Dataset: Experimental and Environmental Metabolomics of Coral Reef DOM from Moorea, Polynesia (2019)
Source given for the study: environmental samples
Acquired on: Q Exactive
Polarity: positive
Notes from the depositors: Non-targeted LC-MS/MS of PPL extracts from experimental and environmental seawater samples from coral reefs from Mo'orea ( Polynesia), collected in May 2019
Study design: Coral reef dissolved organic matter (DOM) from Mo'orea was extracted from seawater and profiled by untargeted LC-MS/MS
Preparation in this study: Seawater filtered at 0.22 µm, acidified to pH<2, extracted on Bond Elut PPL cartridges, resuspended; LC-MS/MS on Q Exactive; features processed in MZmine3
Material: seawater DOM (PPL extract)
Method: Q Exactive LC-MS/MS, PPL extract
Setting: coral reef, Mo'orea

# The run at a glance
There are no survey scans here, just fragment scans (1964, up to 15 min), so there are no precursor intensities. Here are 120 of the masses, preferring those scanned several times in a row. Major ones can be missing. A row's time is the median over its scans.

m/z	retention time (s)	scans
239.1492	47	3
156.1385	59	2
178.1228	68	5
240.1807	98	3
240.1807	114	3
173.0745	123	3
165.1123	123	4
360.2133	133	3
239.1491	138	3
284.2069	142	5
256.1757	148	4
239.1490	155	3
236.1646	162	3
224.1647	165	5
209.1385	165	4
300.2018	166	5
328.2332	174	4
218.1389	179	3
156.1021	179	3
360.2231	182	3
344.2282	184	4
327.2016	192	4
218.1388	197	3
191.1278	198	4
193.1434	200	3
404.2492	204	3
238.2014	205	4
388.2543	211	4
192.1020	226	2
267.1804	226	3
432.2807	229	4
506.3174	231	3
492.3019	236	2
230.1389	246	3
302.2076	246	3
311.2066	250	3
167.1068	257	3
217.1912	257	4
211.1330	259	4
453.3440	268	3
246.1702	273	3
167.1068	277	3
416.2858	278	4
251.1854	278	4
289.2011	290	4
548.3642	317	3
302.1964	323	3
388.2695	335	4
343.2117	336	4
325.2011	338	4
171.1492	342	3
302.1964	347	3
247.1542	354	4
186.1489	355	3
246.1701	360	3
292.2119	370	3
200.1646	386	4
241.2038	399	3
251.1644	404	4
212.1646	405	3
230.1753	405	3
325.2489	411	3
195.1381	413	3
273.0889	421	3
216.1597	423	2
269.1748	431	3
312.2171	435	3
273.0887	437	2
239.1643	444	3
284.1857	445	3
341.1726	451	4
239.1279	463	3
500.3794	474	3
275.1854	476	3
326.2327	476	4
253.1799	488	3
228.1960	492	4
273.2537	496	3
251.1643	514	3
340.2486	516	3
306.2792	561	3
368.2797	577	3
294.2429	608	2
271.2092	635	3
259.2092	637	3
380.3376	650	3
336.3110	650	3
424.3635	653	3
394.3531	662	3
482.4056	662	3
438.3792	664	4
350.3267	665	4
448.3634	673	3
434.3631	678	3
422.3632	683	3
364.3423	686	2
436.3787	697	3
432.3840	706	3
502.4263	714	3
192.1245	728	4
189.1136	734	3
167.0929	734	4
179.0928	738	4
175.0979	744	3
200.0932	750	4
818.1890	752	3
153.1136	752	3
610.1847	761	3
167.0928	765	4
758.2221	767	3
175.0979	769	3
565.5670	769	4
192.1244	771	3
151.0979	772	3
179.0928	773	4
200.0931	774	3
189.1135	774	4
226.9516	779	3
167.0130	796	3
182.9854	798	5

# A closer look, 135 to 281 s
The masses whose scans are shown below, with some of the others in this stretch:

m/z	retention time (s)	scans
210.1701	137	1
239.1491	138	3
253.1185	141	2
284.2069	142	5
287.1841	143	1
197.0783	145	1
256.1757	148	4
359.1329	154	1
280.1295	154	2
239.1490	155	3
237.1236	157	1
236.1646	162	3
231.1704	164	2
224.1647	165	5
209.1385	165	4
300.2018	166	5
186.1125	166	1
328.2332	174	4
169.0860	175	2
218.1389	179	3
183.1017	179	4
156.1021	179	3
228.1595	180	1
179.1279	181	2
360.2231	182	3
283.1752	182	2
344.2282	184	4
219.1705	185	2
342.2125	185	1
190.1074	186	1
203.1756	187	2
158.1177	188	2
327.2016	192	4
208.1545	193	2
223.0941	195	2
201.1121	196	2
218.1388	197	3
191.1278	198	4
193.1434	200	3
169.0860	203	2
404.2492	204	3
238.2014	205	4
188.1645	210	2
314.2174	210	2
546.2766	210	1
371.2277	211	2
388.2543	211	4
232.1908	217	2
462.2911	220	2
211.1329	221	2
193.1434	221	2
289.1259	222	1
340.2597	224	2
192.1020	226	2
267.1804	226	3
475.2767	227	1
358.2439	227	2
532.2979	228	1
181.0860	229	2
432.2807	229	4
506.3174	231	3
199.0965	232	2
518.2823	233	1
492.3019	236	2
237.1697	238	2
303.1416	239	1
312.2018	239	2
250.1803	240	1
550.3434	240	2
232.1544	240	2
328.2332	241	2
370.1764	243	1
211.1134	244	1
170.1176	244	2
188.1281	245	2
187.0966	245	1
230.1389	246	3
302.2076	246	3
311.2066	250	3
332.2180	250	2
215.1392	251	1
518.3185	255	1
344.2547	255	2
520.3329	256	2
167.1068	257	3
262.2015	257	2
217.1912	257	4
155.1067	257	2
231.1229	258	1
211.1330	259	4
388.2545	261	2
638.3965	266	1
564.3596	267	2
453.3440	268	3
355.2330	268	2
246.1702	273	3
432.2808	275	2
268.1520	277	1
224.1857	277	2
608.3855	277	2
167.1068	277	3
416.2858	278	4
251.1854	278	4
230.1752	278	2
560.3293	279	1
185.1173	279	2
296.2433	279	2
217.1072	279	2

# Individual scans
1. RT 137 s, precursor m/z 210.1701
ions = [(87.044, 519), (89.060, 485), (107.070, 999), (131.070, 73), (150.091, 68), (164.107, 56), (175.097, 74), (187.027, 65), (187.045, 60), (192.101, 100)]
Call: Fragments: 107.070 C4H11O3+, 89.060 C4H9O2+, 87.044 C4H7O2+. Best ion formula, uncertain: C9H24NO4+.

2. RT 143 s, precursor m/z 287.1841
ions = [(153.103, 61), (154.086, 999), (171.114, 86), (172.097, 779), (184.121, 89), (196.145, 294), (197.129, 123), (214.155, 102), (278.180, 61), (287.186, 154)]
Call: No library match. No confident formula.

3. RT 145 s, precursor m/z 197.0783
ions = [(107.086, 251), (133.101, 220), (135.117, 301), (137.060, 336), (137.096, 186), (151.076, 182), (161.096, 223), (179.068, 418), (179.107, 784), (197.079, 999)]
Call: Best ion formula, uncertain: C8H14NaO4+.

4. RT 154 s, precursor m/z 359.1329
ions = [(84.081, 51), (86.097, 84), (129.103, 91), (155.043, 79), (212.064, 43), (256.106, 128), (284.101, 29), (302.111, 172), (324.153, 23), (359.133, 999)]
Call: Best ion formula, uncertain: C15H20N4NaO5+.
Possible structures for C15H20N4O5 [M+Na]+ (probability): NCC(=O)NCC(=O)NC(Cc1ccccc1)C(=O)NCC(=O)O: 0.11 | NCC(=O)NC(Cc1ccccc1)C(=O)NCC(=O)NCC(=O)O: 0.03 | something else: 0.86

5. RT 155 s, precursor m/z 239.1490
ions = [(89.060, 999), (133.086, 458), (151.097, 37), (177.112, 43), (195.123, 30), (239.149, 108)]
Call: The ion is C10H23O6+. Class: Organooxygen compounds. Possibly formed in the source.

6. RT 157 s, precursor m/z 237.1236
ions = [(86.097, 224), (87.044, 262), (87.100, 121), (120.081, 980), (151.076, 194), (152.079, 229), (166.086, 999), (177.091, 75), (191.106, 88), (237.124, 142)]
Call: Assigned ions: 166.086 C9H12NO2+, 120.081 C8H10N+, 87.044 C4H7O2+. Ion C12H17N2O3+, likely [M+H]+ of C12H16N2O3; structure open. Class: Carboxylic acids and derivatives.

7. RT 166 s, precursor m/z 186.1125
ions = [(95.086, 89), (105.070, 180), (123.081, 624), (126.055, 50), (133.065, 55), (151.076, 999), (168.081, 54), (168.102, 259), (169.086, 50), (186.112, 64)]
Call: The ion is C9H16NO3+.

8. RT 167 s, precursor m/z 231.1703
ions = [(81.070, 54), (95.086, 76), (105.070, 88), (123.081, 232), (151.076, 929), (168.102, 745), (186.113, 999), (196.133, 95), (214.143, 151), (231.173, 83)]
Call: Best ion formula, uncertain: C11H23N2O3+.

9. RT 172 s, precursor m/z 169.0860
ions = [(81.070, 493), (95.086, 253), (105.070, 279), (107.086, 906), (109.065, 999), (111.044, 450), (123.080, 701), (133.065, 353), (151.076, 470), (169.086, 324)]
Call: The ion is C9H13O3+.
Possible structures for C9H12O3 [M+H]+ (probability): 3-methyl-2-(3-oxobutyl)-2H-furan-5-one, CC(=O)CCC1OC(=O)C=C1C: 0.18 | Epoxyoxophorone, CC1(C)CC(=O)C2OC2(C)C1=O: 0.04 | 2-(3-oxobutyl)cyclopentane-1,3-dione, CC(=O)CCC1C(=O)CCC1=O: 0.03 | CC(=O)CCC1=C(C)COC1=O (in silico): 0.03 | something else: 0.72

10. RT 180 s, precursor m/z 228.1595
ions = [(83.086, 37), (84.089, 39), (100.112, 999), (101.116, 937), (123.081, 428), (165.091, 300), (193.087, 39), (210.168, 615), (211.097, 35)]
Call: The ion is C12H22NO3+.

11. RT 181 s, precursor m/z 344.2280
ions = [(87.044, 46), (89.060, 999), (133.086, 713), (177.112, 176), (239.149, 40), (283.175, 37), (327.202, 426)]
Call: [M+NH4]+ of C14H30O8: heptaethylene glycol, OCCOCCOCCOCCOCCOCCOCCO. Class: Organooxygen compounds.
Possible structures for C14H30O8 [M+NH4]+ (probability): heptaethylene glycol, OCCOCCOCCOCCOCCOCCOCCO: 0.96 | something else: 0.04

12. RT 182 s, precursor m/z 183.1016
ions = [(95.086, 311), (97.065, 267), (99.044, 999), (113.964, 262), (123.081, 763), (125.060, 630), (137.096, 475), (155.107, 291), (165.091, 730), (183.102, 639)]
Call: The ion is C10H15O3+.

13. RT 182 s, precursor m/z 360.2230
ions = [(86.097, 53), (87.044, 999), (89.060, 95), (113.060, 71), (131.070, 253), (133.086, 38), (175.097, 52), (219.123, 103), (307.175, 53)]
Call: The ion is C14H34NO9+. This ion alone may not settle the call.

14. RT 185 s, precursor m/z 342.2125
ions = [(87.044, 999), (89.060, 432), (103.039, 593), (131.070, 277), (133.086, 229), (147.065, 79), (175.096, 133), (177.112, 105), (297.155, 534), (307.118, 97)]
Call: Peaks explained: 297.155 C12H25O8+, 133.086 C6H13O3+, 131.070 C6H11O3+, 103.039 C4H7O3+, 89.060 C4H9O2+, 87.044 C4H7O2+. Ion C14H32NO8+, likely [M+NH4]+ of C14H28O8; structure open.
Possible structures for C14H28O8 [M+NH4]+ (probability): CCOC(=O)COCCOCCOCCOCCOCCO: 0.13 | formylmethyl hexaethylene glycol, O=CCOCCOCCOCCOCCOCCOCCO: 0.09 | something else: 0.78

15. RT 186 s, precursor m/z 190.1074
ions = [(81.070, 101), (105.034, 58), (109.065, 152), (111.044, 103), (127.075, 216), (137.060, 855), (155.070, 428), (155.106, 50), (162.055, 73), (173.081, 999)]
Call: Assigned ions: 173.081 C8H13O4+, 155.070 C8H11O3+, 137.060 C8H9O2+, 127.075 C7H11O2+, 111.044 C6H7O2+, 109.065 C7H9O+. The ion is C8H16NO4+.

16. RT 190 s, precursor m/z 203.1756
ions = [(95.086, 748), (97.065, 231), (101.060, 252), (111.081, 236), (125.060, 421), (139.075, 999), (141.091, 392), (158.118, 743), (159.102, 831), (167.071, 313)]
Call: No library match. No confident formula. Losses from the precursor: C2H7N to 158.118. Low-mass fragments fit 158.118 C8H16NO2+, 101.060 C5H9O2+, 95.086 C7H11+.

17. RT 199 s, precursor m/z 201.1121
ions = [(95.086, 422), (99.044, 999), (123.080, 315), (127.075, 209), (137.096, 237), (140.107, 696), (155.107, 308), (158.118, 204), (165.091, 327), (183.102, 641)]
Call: Fragment formulas: 183.102 C10H15O3+, 165.091 C10H13O2+, 155.107 C9H15O2+, 123.080 C8H11O+, 99.044 C5H7O2+, 95.086 C7H11+. Ion C10H17O4+, likely [M+H]+ of C10H16O4; structure open.
Possible structures for C10H16O4 [M+H]+ (probability): 6,9-dioxo-decanoic acid, CC(=O)CCC(=O)CCCCC(=O)O: 0.33 | something else: 0.67

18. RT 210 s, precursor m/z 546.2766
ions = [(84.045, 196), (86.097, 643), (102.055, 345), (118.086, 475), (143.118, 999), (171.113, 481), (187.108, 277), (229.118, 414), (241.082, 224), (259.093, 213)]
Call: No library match. No confident formula. Low-mass fragments fit 171.113 C8H15N2O2+, 143.118 C7H15N2O+, 118.086 C5H12NO2+, 102.055 C4H8NO2+, 86.097 C5H12N+.

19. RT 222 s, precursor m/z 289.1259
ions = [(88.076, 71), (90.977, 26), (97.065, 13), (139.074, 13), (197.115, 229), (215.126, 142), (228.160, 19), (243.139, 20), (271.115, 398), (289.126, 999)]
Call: Best ion formula, uncertain: C11H22NaO7+.

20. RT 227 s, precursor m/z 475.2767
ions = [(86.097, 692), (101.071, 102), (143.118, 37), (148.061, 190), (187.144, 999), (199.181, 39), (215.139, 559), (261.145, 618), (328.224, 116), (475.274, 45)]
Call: [M+H]+ of C21H38N4O8; a weak lead is CCC(C)C(N)C(=O)NC(CC(C)C)C(=O)NC(C(=O)NC(CCC(=O)O)C(=O)O)C(C)O or something close to it.

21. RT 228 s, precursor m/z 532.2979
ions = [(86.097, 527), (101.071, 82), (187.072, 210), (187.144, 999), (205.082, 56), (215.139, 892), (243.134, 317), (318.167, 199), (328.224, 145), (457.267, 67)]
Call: Fragment formulas: 215.139 C10H19N2O3+, 187.144 C9H19N2O2+. [M+H]+ of C23H41N5O9; a weak lead is CCC(C)C(N)C(=O)NC(CC(C)C)C(=O)NC(CCC(=O)O)C(=O)NC(C(=O)NCC(=O)O)C(C)O or something close to it.

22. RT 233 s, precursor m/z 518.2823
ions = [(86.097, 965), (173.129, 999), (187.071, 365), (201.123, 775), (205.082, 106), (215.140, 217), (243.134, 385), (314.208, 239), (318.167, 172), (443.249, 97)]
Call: Ion C22H40N5O9+, likely [M+H]+ of C22H39N5O9; structure open.

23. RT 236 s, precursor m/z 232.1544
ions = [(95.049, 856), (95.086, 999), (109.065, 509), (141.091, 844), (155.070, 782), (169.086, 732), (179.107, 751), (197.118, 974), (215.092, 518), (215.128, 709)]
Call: Fragments: 197.118 C11H17O3+, 95.086 C7H11+. The ion is C11H22NO4+.

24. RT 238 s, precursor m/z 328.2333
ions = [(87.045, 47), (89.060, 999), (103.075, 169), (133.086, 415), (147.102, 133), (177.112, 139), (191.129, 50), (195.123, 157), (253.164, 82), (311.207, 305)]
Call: Ion C14H34NO7+, likely [M+NH4]+ of C14H30O7; structure open. Class: Organooxygen compounds.
Possible structures for C14H30O7 [M+NH4]+ (probability): OCCCOCCOCCOCCOCCOCCCO: 0.10 | OCCCOCCCOCCOCCOCCOCCO (in silico): 0.05 | CC(O)COC(C)COCCOCCOCCOCCO (in silico): 0.04 | something else: 0.81

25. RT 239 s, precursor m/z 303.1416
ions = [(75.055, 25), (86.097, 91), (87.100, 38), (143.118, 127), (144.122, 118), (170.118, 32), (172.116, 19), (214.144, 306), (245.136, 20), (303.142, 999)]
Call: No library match. No confident formula. Low-mass fragments fit 170.118 C9H16NO2+, 143.118 C7H15N2O+, 86.097 C5H12N+, 75.055 C2H7N2O+.

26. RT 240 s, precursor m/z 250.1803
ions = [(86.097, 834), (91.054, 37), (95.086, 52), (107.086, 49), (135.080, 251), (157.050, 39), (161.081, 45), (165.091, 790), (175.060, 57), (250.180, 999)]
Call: Ion C15H24NO2+, likely [M+H]+ of C15H23NO2; structure open.

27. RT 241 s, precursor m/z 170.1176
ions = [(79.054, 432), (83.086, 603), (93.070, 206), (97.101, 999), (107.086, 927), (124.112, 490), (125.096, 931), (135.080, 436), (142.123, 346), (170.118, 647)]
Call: The ion is C9H16NO2+.

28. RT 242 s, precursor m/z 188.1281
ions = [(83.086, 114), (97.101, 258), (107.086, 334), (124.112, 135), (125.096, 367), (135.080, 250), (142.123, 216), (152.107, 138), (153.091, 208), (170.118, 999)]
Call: Fragment formulas: 170.118 C9H16NO2+, 125.096 C8H13O+, 107.086 C8H11+. Tentatively 9-amino-9-oxononanoic acid, NC(=O)CCCCCCCC(=O)O (C9H17NO3, [M+H]+). Class: Fatty Acyls.
Possible structures for C9H17NO3 [M+H]+ (probability): 9-amino-9-oxononanoic acid, NC(=O)CCCCCCCC(=O)O: 0.53 | 8-amino-7-oxononanoic acid, CC(N)C(=O)CCCCCC(=O)O: 0.07 | 8-amino-2-methyl-8-oxooctanoic acid, CC(CCCCCC(N)=O)C(=O)O: 0.05 | something else: 0.35

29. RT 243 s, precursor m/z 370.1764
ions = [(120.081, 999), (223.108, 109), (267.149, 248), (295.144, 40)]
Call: Likely Phe-Gly-Phe, NC(Cc1ccccc1)C(=O)NCC(=O)NC(Cc1ccccc1)C(=O)O or a close isomer (C20H23N3O4, [M+H]+).

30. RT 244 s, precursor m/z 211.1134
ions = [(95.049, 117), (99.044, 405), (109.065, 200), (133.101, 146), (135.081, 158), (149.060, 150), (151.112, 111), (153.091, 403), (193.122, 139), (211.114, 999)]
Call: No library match. No confident formula. Low-mass fragments fit 151.112 C10H15O+, 135.081 C9H11O+, 133.101 C10H13+, 109.065 C7H9O+, 95.049 C6H7O+.

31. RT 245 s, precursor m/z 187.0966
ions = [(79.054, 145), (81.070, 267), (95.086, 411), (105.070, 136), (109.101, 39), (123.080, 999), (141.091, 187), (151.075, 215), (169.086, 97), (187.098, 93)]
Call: The ion is C9H15O4+.

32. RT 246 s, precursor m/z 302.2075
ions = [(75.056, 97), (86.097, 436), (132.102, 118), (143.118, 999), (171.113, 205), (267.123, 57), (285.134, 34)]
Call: Assigned ions: 171.113 C8H15N2O2+, 143.118 C7H15N2O+, 86.097 C5H12N+. Ion C14H28N3O4+, likely [M+H]+ of C14H27N3O4; structure open.
Possible structures for C14H27N3O4 [M+H]+ (probability): Gly-Ile-Ile, CCC(C)C(NC(=O)C(NC(=O)CN)C(C)CC)C(=O)O: 0.17 | Gly-Leu-Ile, CCC(C)C(NC(=O)C(CC(C)C)NC(=O)CN)C(=O)O: 0.05 | Gly-Ile-Leu, CCC(C)C(NC(=O)CN)C(=O)NC(CC(C)C)C(=O)O: 0.04 | something else: 0.74

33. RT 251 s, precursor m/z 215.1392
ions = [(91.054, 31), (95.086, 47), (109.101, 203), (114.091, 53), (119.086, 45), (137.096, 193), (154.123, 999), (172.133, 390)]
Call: The ion is C10H19N2O3+.

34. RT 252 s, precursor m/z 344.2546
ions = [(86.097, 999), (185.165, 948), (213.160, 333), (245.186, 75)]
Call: Peaks explained: 185.165 C10H21N2O+, 86.097 C5H12N+. [M+H]+ of C17H33N3O4; a weak lead is Val-Leu-Ile, CCC(C)C(NC(=O)C(CC(C)C)NC(=O)C(N)C(C)C)C(=O)O or something close to it. Class: Polypeptides.

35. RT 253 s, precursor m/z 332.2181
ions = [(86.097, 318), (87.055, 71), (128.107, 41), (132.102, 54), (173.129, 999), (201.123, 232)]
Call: Ion C15H30N3O5+, likely [M+H]+ of C15H29N3O5; structure open. Class: Carboxylic acids and derivatives.
Possible structures for C15H29N3O5 [M+H]+ (probability): Ser-Ile-Ile, CCC(C)C(NC(=O)C(NC(=O)C(N)CO)C(C)CC)C(=O)O: 0.16 | Ser-Ile-Leu, CCC(C)C(NC(=O)C(N)CO)C(=O)NC(CC(C)C)C(=O)O: 0.10 | Ser-Leu-Leu, CC(C)CC(NC(=O)C(CC(C)C)NC(=O)C(N)CO)C(=O)O: 0.04 | Ser-Leu-Ile, CCC(C)C(NC(=O)C(CC(C)C)NC(=O)C(N)CO)C(=O)O: 0.04 | something else: 0.66

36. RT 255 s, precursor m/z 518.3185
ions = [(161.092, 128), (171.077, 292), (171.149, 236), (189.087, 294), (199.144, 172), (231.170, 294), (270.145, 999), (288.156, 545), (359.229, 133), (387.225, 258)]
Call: Ion C23H44N5O8+, likely [M+H]+ of C23H43N5O8; structure open.
Possible structures for C23H43N5O8 [M+H]+ (probability): CC(C)CC(NC(=O)C(NC(=O)C(NC(=O)C(CO)NC(=O)C(N)C(C)O)C(C)C)C(C)C)C(=O)O (in silico): 0.19 | CCC(C)C(NC(=O)C(NC(=O)C(NC(=O)C(CO)NC(=O)C(N)C(C)O)C(C)C)C(C)C)C(=O)O (in silico): 0.05 | something else: 0.76

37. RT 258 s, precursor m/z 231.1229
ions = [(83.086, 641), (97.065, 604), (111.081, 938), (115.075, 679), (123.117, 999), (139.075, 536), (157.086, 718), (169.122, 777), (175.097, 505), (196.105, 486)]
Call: Ion C11H19O5+, likely [M+H]+ of C11H18O5; structure open.

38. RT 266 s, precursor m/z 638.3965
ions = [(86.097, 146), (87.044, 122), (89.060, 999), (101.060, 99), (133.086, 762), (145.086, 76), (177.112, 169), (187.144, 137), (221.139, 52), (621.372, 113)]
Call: Ion C27H60NO15+, likely [M+NH4]+ of C27H56O15; structure open. Class: Glycerolipids.
Possible structures for C27H56O15 [M+NH4]+ (probability): OCCOCCOCCOCCOCCOCCOCCOCCOCCOCCOCCOCOCCOCCO: 0.11 | OCCOCCOCCOCCOCCOCCOCC(O)COCCOCCOCCOCCOCCOCCO (in silico): 0.10 | something else: 0.79

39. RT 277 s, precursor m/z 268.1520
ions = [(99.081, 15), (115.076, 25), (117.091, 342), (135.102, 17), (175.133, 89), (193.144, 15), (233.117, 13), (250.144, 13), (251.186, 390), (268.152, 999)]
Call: The ion is C12H23NNaO4+. This ion alone may not settle the call.

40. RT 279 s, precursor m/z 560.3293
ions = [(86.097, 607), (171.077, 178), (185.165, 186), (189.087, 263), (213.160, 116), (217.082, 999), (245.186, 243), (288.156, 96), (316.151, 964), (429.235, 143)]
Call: Ion C25H46N5O9+, likely [M+H]+ of C25H45N5O9; structure open. Class: Carboxylic acids and derivatives.

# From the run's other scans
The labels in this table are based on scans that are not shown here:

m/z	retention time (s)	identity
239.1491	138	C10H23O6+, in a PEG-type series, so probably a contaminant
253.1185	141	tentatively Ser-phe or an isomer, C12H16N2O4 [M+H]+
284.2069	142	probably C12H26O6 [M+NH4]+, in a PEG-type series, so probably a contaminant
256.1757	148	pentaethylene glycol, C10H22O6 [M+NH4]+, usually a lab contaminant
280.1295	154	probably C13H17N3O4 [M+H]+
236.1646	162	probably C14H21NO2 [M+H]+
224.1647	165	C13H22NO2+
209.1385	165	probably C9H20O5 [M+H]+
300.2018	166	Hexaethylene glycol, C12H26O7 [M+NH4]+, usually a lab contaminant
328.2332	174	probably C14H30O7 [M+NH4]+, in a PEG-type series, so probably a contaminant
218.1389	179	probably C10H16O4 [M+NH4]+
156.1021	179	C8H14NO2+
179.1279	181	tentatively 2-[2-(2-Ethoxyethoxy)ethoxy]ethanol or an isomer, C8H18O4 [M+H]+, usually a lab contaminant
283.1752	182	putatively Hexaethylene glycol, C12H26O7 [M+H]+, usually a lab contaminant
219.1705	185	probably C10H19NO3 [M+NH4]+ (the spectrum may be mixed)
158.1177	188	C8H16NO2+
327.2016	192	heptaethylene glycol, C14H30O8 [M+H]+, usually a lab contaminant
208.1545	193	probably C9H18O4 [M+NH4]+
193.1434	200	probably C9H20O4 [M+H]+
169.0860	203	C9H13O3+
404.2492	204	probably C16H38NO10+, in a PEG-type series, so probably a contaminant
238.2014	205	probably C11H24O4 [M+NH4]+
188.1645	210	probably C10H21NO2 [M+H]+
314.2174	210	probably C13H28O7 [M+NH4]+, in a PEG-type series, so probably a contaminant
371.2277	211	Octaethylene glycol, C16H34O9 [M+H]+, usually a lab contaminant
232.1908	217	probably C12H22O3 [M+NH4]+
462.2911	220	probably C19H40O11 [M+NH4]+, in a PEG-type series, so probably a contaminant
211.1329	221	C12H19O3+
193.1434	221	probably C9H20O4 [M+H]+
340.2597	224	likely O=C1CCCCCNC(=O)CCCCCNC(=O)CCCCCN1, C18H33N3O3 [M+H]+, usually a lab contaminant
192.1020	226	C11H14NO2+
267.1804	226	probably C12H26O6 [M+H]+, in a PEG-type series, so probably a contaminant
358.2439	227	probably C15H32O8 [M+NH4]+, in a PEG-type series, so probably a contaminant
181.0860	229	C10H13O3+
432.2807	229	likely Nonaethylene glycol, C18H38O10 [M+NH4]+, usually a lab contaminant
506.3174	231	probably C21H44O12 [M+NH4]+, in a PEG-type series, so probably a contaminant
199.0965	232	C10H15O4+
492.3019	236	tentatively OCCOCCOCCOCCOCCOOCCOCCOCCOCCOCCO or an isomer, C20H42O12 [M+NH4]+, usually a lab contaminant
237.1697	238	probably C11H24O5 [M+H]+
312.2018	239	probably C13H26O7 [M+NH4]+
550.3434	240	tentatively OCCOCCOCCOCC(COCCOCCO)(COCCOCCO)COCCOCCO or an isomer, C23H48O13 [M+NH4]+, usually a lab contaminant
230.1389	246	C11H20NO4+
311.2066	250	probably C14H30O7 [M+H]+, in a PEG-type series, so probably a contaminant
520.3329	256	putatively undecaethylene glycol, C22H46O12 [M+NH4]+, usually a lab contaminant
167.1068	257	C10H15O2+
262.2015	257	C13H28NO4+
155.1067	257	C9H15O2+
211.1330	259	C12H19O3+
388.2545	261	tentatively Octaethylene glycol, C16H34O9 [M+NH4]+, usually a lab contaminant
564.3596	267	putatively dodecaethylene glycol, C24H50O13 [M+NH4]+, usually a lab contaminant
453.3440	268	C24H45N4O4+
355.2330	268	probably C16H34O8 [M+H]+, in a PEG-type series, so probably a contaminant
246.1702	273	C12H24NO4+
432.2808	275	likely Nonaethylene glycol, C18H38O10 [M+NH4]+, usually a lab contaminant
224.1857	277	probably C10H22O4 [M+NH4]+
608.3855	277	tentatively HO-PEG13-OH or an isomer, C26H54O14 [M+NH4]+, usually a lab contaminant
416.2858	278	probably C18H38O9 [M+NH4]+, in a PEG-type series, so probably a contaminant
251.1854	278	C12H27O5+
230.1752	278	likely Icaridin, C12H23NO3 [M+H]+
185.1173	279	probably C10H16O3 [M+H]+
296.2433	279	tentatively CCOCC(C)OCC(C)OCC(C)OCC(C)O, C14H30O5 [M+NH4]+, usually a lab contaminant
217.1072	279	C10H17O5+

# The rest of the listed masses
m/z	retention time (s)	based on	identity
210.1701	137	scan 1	tentatively C9H24NO4+
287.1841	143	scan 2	no label
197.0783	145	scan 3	tentatively C8H14NaO4+
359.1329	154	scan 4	tentatively C15H20N4NaO5+
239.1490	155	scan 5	C10H23O6+, in a PEG-type series, so probably a contaminant
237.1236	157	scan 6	probably C12H16N2O3 [M+H]+
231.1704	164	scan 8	tentatively C11H23N2O3+
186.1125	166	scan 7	C9H16NO3+
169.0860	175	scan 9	C9H13O3+
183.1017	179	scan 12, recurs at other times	C10H15O3+ (perhaps background, or a peak's tail)
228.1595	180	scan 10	C12H22NO3+
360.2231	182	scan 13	probably C14H34NO9+, in a PEG-type series, so probably a contaminant
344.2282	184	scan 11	heptaethylene glycol, C14H30O8 [M+NH4]+, usually a lab contaminant
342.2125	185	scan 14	probably C14H28O8 [M+NH4]+
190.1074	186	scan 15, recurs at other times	C8H16NO4+ (perhaps background, or a peak's tail)
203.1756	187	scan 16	no label
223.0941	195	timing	probably [M+Na]+ of the molecule that gives 201.1121 (C10H16O4)
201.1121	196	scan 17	probably C10H16O4 [M+H]+
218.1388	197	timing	probably [M+NH4]+ of the molecule that gives 201.1121 (C10H16O4)
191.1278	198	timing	probably [M+H]+ of the molecule that gives 208.1545 (C9H18O4)
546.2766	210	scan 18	no label
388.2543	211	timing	probably [M+NH4]+ of the molecule that gives 371.2277 (Octaethylene glycol), usually a lab contaminant
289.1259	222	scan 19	tentatively C11H22NaO7+
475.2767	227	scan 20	tentatively CCC(C)C(N)C(=O)NC(CC(C)C)C(=O)NC(C(=O)NC(CCC(=O)O)C(=O)O)C(C)O or an isomer, C21H38N4O8 [M+H]+
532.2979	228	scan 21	tentatively CCC(C)C(N)C(=O)NC(CC(C)C)C(=O)NC(CCC(=O)O)C(=O)NC(C(=O)NCC(=O)O)C(C)O or an isomer, C23H41N5O9 [M+H]+
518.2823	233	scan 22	probably C22H39N5O9 [M+H]+
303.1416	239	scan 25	no label
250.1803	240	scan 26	probably C15H23NO2 [M+H]+
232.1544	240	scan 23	C11H22NO4+
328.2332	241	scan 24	probably C14H30O7 [M+NH4]+, in a PEG-type series, so probably a contaminant
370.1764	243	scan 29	likely Phe-Gly-Phe or an isomer, C20H23N3O4 [M+H]+
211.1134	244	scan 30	no label
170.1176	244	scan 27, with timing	probably [M+H-H2O]+ of the molecule that gives 188.1281 (tentatively 9-amino-9-oxononanoic acid)
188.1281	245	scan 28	tentatively 9-amino-9-oxononanoic acid, C9H17NO3 [M+H]+
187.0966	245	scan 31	C9H15O4+
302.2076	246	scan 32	probably C14H27N3O4 [M+H]+
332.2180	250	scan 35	probably C15H29N3O5 [M+H]+
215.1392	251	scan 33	C10H19N2O3+
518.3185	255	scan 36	probably C23H43N5O8 [M+H]+
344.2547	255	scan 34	tentatively Val-Leu-Ile or an isomer, C17H33N3O4 [M+H]+
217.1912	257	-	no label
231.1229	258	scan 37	probably C11H18O5 [M+H]+
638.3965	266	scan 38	probably C27H56O15 [M+NH4]+, in a PEG-type series, so probably a contaminant
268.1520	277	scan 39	probably C12H23NNaO4+
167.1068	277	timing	probably [M+H-H2O]+ of the molecule that gives 185.1173 (C10H16O3)
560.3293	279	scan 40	probably C25H45N5O9 [M+H]+

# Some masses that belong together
- At 193 s, 2 masses probably come from one molecule, C9H18O4: 208.1545 [M+NH4]+ and 191.1278 [M+H]+.
- At 196 s, 3 masses probably come from one molecule, C10H16O4: 201.1121 [M+H]+, 223.0941 [M+Na]+ and 218.1388 [M+NH4]+.
- At 211 s, 2 masses probably come from one molecule, Octaethylene glycol (C16H34O9), usually a lab contaminant: 371.2277 [M+H]+ and 388.2543 [M+NH4]+.
- At 245 s, 2 masses probably come from one molecule, tentatively 9-amino-9-oxononanoic acid (C9H17NO3): 188.1281 [M+H]+ and 170.1176 [M+H-H2O]+.
- At 279 s, 2 masses probably come from one molecule, C10H16O3: 185.1173 [M+H]+ and 167.1068 [M+H-H2O]+.